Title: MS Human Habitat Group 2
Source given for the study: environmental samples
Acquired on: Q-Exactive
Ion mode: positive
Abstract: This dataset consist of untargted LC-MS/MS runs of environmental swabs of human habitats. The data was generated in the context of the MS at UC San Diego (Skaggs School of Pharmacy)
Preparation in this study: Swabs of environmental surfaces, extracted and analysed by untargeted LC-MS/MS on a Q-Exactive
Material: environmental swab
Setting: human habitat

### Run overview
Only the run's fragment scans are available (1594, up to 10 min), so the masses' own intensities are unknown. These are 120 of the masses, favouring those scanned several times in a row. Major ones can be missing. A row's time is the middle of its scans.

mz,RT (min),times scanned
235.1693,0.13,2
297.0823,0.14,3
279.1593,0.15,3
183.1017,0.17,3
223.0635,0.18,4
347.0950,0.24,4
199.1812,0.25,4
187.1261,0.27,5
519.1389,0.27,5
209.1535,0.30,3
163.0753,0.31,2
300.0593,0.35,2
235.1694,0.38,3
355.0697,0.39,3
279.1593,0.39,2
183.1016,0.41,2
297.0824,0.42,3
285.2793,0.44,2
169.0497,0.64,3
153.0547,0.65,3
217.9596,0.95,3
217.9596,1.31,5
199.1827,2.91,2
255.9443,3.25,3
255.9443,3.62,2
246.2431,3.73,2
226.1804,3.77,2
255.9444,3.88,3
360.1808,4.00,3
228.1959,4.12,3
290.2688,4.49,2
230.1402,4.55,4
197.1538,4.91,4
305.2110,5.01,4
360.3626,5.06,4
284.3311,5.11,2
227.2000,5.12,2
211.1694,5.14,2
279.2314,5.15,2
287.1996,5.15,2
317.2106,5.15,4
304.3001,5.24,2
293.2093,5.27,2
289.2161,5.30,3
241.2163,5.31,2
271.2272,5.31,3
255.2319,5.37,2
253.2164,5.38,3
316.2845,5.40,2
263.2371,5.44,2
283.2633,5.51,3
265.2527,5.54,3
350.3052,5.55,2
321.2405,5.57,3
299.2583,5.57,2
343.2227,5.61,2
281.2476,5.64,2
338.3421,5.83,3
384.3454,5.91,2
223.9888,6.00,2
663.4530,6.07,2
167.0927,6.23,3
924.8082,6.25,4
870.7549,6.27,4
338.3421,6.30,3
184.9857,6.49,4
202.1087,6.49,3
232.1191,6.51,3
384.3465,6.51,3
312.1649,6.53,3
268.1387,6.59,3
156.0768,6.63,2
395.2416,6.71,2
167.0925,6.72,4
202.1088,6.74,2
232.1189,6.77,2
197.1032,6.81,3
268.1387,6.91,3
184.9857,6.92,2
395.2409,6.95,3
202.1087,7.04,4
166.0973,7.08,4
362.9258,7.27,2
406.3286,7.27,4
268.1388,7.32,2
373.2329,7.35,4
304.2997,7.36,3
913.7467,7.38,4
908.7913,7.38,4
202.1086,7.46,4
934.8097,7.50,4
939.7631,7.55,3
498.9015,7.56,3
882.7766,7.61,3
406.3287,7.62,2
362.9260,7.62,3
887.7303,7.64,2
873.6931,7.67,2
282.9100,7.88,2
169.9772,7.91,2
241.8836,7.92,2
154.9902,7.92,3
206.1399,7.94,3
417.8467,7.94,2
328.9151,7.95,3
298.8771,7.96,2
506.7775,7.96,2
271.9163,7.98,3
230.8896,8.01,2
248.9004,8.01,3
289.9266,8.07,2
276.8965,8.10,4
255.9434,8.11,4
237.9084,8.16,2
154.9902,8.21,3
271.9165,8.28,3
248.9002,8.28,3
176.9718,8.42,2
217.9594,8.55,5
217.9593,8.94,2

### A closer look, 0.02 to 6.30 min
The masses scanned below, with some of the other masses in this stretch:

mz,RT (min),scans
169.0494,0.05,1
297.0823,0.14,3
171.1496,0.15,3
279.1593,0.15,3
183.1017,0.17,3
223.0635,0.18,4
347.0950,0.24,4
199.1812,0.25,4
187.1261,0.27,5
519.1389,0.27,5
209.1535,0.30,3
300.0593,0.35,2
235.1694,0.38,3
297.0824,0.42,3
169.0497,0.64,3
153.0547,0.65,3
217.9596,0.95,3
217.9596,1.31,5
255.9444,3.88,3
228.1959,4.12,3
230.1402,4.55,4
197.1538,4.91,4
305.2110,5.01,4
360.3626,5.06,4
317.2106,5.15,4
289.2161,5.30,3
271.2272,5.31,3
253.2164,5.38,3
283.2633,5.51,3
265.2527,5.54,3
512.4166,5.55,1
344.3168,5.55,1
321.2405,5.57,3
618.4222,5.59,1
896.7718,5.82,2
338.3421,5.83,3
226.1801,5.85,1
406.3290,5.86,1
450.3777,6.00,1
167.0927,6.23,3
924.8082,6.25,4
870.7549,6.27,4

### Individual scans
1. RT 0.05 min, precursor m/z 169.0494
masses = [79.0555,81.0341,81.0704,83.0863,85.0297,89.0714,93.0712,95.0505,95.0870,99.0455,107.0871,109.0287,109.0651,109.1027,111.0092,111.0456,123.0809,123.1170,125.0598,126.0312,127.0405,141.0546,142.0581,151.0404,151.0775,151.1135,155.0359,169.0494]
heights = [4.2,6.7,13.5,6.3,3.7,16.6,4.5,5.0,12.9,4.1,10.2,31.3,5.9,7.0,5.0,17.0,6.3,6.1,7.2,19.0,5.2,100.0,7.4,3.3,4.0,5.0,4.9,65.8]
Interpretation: C8H9O4+; most likely C8H8O4 as [M+H]+. No structure assigned.
Fragment ions:
169.0494 precursor
141.0546 C7H9O3+
127.0405 C6H7O3+
126.0312 C6H6O3+•
125.0598 C7H9O2+
111.0456 C6H7O2+
109.0287 C6H5O2+
95.0505 C6H7O+
81.0704 C6H9+
81.0341 C5H5O+
79.0555 C6H7+
Possible structures for C8H8O4 [M+H]+ (probability):
(4-methoxy-6-oxocyclohexa-1,3-dien-1-yl) formate, COC1=CC=C(OC=O)C(=O)C1 5%
(2-hydroxy-4-methoxyphenyl) formate, COc1ccc(OC=O)c(O)c1 4%
2,6-Dimethoxyquinone, COC1=CC(=O)C=C(OC)C1=O 4%
something else 87%

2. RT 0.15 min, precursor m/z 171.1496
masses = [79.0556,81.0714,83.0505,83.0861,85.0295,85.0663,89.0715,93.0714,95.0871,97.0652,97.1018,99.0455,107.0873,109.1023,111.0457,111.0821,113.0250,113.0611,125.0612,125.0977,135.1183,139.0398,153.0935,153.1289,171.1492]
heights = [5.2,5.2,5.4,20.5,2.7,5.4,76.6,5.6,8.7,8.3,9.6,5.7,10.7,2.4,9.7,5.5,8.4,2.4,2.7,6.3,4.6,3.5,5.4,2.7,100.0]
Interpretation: C9H19N2O+; most likely C9H18N2O as [M+H]+. No structure assigned.
Fragment ions:
171.1492 precursor
97.1018 C7H13+
97.0652 C6H9O+
89.0715 C3H9N2O+
83.0861 C6H11+
79.0556 C6H7+
Possible structures for C9H18N2O [M+H]+ (probability):
3-Cyclohexyl-1,1-dimethylurea, CN(C)C(=O)NC1CCCCC1 24%
1-Cyclohexyl-3-ethylurea, CCNC(=O)NC1CCCCC1 5%
something else 71%

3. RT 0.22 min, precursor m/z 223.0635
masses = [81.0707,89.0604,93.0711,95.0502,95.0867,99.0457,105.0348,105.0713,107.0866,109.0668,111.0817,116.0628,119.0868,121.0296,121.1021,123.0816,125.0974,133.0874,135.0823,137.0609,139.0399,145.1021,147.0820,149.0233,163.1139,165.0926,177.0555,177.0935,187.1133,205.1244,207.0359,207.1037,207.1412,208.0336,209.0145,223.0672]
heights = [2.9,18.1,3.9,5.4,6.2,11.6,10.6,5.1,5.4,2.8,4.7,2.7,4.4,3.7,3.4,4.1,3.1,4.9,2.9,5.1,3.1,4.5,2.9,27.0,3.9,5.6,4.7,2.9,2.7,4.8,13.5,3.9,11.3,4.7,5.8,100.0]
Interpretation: By mass alone: 133.0874 C6H13O3+, 125.0974 C8H13O+, 119.0868 C9H11+, 111.0817 C7H11O+, 107.0866 C8H11+, 95.0867 C7H11+, 95.0502 C6H7O+, 93.0711 C7H9+, 89.0604 C4H9O2+, 81.0707 C6H9+.

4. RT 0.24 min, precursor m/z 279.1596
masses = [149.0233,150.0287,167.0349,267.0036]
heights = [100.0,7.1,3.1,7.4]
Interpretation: Tentatively MEHP, CCCCC(CC)COC(=O)c1ccccc1C(=O)O (C16H22O4, [M+H]+). Class: Benzene and substituted derivatives.
Fragment ions:
149.0233 C8H5O3+
Possible structures for C16H22O4 [M+H]+ (probability):
MEHP, CCCCC(CC)COC(=O)c1ccccc1C(=O)O 63%
Octyl hydrogen phthalate, CCCCCCCCOC(=O)c1ccccc1C(=O)O 4%
something else 33%

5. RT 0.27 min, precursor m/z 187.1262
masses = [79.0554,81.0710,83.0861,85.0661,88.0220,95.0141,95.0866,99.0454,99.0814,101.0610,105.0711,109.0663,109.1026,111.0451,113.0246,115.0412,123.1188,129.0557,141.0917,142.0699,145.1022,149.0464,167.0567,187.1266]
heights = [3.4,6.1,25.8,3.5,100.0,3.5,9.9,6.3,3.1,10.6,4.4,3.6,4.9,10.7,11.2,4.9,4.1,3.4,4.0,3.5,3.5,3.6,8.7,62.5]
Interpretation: Likely 3-cyclohexyl-1,1-dimethylthiourea, CN(C)C(=S)NC1CCCCC1 (C9H18N2S, [M+H]+). This scan alone may not settle the call.
Fragment ions:
187.1266 precursor
109.1026 C8H13+
95.0866 C7H11+
88.0220 C3H6NS+
83.0861 C6H11+ (piece *C1CCCCC1)
81.0710 C6H9+
Possible structures for C9H18N2S [M+H]+ (probability):
3-cyclohexyl-1,1-dimethylthiourea, CN(C)C(=S)NC1CCCCC1 71%
something else 29%

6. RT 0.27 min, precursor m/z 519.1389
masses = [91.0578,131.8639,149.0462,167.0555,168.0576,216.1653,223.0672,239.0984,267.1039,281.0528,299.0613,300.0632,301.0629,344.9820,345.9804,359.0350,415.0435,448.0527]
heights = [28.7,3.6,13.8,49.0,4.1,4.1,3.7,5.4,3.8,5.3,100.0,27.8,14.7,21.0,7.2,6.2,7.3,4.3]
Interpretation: Reads as siloxane background ion.

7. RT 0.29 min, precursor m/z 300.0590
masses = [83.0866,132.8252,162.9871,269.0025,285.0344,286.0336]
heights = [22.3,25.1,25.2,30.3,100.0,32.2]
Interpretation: Reads as siloxane background ion. This scan alone may not settle the call.

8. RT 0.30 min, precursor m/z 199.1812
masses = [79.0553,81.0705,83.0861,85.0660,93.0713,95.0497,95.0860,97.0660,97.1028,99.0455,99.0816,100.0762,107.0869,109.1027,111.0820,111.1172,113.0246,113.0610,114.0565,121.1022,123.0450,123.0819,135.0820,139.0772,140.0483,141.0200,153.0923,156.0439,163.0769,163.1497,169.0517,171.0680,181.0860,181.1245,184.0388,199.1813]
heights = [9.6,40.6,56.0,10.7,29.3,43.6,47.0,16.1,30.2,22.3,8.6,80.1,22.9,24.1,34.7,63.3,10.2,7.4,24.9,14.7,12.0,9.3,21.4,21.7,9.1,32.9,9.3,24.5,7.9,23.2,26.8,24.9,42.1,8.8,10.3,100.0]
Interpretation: Ion formula probably C11H23N2O+. Another ion of the same compound would help confirm this.
Fragment ions:
199.1813 precursor
121.1022 C9H13+
111.1172 C8H15+
107.0869 C8H11+
100.0762 C5H10NO+
99.0816 C6H11O+
97.0660 C6H9O+
95.0860 C7H11+
95.0497 C6H7O+
93.0713 C7H9+
85.0660 C5H9O+
83.0861 C6H11+
81.0705 C6H9+
79.0553 C6H7+

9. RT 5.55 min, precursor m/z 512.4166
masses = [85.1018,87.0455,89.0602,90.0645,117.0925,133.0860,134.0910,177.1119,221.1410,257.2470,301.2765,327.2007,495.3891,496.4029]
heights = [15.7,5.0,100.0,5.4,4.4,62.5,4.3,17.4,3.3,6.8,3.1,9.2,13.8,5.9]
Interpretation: C26H58NO8+; most likely C26H54O8 as [M+NH4]+. No structure assigned. Class: Organooxygen compounds.
Fragment ions:
495.3891 C26H55O8+
133.0860 C6H13O3+
117.0925 C6H13O2+
89.0602 C4H9O2+
85.1018 C6H13+
Possible structures for C26H54O8 [M+NH4]+ (probability):
Dodecylheptaglycol, CCCCCCCCCCCCOCCOCCOCCOCCOCCOCCOCCO 61%
something else 39%

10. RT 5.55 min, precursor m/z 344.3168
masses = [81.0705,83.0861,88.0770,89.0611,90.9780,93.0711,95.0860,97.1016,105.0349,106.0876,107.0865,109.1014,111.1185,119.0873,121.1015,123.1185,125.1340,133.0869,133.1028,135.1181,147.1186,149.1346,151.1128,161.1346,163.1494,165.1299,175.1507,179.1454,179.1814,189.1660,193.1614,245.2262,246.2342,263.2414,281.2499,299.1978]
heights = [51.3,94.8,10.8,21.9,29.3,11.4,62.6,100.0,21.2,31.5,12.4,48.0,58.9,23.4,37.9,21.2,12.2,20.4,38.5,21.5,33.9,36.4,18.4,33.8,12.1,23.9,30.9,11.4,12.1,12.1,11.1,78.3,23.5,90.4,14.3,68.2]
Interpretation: Ion formula C20H42NO3+; adduct and structure open.
Fragment ions:
281.2499 C18H33O2+
246.2342 C18H30+•
245.2262 C18H29+
163.1494 C12H19+
151.1128 C10H15O+
135.1181 C10H15+
125.1340 C9H17+
121.1015 C9H13+
109.1014 C8H13+
107.0865 C8H11+
97.1016 C7H13+
95.0860 C7H11+
93.0711 C7H9+
83.0861 C6H11+
81.0705 C6H9+

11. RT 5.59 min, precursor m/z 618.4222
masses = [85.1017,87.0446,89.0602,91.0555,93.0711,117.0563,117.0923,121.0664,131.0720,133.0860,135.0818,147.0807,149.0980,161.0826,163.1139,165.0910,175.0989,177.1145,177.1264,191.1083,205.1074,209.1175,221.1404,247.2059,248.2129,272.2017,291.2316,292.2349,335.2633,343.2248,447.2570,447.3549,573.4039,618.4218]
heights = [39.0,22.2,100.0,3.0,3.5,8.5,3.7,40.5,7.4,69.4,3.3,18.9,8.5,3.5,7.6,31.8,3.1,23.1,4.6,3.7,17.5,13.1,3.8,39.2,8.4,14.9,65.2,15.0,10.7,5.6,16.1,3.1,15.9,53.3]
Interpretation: C32H60NO10+; most likely C32H56O10 as [M+NH4]+. No structure assigned.
Fragment ions:
618.4218 precursor
573.4039 C31H57O9+
335.2633 C24H33N+•
291.2316 C19H31O2+
272.2017 C18H26NO+
247.2059 C17H27O+
209.1175 C12H17O3+
205.1074 C9H17O5+
165.0910 C10H13O2+
147.0807 C10H11O+
133.0860 C6H13O3+
89.0602 C4H9O2+
87.0446 C4H7O2+
85.1017 C6H13+

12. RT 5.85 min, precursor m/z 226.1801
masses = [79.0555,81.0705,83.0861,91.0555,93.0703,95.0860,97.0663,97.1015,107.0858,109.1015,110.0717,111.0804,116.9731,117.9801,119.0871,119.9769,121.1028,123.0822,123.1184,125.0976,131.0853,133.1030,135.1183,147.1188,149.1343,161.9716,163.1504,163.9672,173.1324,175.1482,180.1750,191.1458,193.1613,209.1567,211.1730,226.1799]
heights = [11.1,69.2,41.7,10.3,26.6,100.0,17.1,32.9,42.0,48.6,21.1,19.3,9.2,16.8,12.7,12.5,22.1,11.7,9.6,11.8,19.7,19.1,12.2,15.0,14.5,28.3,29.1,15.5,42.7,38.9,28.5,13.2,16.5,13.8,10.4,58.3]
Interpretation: Ion formula C13H24NO2+; adduct and structure open.
Fragment ions:
226.1799 precursor
180.1750 C12H22N+
173.1324 C13H17+
135.1183 C10H15+
131.0853 C10H11+
125.0976 C8H13O+
123.1184 C9H15+
111.0804 C7H11O+
109.1015 C8H13+
107.0858 C8H11+
97.1015 C7H13+
95.0860 C7H11+
93.0703 C7H9+
91.0555 C7H7+
83.0861 C6H11+
81.0705 C6H9+
79.0555 C6H7+

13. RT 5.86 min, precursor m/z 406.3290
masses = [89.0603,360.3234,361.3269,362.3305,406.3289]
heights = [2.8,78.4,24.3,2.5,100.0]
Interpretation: C23H45NNaO3+; most likely C23H45NO3 as [M+Na]+. No structure assigned. Another ion of the same compound would help confirm this.
Fragment ions:
406.3289 precursor
360.3234 C22H43NNaO+

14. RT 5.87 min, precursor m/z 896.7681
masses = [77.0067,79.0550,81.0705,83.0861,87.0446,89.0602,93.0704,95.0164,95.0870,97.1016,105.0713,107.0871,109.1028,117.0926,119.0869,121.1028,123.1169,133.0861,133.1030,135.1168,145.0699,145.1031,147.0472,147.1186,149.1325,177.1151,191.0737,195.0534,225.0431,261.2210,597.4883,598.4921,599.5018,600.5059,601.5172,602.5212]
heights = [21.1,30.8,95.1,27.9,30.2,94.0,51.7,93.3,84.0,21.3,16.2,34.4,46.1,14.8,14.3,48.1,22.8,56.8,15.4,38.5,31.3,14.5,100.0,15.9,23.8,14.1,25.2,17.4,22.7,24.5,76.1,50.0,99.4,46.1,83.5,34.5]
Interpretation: The ion is best explained as C57H102NO6+.
Fragment ions:
597.4883 C39H65O4+
225.0431 C13H7NO3+•
195.0534 C9H9NO4+•
191.0737 C14H9N+•
177.1151 C11H15NO+•
149.1325 C11H17+
135.1168 C10H15+
123.1169 C9H15+
119.0869 C9H11+
105.0713 C8H9+
97.1016 C7H13+
93.0704 C7H9+
87.0446 C4H7O2+
83.0861 C6H11+
81.0705 C6H9+
79.0550 C6H7+

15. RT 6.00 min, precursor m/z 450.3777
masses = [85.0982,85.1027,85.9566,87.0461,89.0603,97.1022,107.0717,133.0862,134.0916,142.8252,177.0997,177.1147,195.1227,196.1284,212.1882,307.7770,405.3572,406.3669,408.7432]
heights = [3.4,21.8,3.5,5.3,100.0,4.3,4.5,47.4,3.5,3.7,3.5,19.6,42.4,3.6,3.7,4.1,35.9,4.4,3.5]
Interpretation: C24H52NO6+; most likely C24H48O6 as [M+NH4]+. No structure assigned.
Fragment ions:
405.3572 C23H49O5+
195.1227 C8H19O5+
107.0717 C4H11O3+
97.1022 C7H13+

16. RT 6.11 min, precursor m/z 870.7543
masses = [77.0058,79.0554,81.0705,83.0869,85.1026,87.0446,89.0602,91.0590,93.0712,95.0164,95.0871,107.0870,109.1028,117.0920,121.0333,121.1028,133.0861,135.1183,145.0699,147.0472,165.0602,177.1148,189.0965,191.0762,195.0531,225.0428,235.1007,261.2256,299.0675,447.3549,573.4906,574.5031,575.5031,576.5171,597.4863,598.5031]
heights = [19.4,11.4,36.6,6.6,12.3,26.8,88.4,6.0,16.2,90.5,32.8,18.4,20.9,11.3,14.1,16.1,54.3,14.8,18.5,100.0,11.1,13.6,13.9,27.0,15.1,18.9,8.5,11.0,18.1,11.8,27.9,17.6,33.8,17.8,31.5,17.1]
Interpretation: [M+NH4]+ of TG 52:5, C55H96O6 (rule-based lipid annotation). Sum composition; the individual chains are not resolved.
Fragment ions:
575.5031 C37H67O4+
573.4906 C37H65O4+
195.0531 C9H9NO4+•
135.1183 C10H15+
117.0920 C6H13O2+
107.0870 C8H11+
93.0712 C7H9+
87.0446 C4H7O2+
85.1026 C6H13+
83.0869 C6H11+
81.0705 C6H9+
79.0554 C6H7+

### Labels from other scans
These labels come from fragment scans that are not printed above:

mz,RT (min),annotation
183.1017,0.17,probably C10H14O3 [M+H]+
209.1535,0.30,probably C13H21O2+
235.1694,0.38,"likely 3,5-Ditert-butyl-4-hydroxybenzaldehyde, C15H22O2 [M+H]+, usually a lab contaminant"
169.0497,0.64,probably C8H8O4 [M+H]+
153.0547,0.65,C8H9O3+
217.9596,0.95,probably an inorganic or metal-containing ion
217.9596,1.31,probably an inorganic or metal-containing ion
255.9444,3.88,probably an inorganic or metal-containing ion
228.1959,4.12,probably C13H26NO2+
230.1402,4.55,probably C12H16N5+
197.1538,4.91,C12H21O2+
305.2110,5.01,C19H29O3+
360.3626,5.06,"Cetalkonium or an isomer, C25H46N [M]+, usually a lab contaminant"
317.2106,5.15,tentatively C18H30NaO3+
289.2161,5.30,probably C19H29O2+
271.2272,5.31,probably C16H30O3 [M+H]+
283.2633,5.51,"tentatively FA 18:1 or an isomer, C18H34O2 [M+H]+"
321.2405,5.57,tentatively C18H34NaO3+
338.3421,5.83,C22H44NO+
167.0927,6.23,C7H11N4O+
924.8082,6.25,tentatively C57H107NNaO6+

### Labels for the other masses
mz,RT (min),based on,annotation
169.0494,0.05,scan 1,probably C8H8O4 [M+H]+
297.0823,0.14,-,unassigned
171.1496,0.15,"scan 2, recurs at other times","probably C9H18N2O [M+H]+ (perhaps background, or a peak's tail)"
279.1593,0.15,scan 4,"tentatively MEHP, C16H22O4 [M+H]+, usually a lab contaminant"
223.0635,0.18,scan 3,unassigned
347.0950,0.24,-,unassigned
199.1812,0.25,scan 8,tentatively C11H23N2O+
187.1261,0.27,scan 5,"likely 3-cyclohexyl-1,1-dimethylthiourea, C9H18N2S [M+H]+"
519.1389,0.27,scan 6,probably a siloxane background ion
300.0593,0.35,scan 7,probably a siloxane background ion
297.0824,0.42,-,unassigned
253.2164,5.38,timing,probably [M+H-H2O]+ of the molecule that gives 271.2272 (C16H30O3)
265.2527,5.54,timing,probably [M+H-H2O]+ of the molecule that gives 283.2633 (tentatively FA 18:1 or an isomer)
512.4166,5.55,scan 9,"probably C26H54O8 [M+NH4]+, in a PEG-type series, so probably a contaminant"
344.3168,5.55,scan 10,C20H42NO3+
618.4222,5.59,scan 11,"probably C32H56O10 [M+NH4]+, in a PEG-type series, so probably a contaminant"
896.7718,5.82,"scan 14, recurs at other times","C57H102NO6+ (perhaps background, or a peak's tail)"
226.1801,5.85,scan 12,C13H24NO2+
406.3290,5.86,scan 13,probably C23H45NO3 [M+Na]+
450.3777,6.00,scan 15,probably C24H48O6 [M+NH4]+
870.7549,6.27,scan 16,"TG 52:5, C55H96O6 [M+NH4]+"

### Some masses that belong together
- At 5.31 min, 2 masses probably come from one molecule, C16H30O3: 271.2272 [M+H]+ and 253.2164 [M+H-H2O]+.
- At 5.51 min, 2 masses probably come from one molecule, tentatively FA 18:1 or an isomer (C18H34O2): 283.2633 [M+H]+ and 265.2527 [M+H-H2O]+.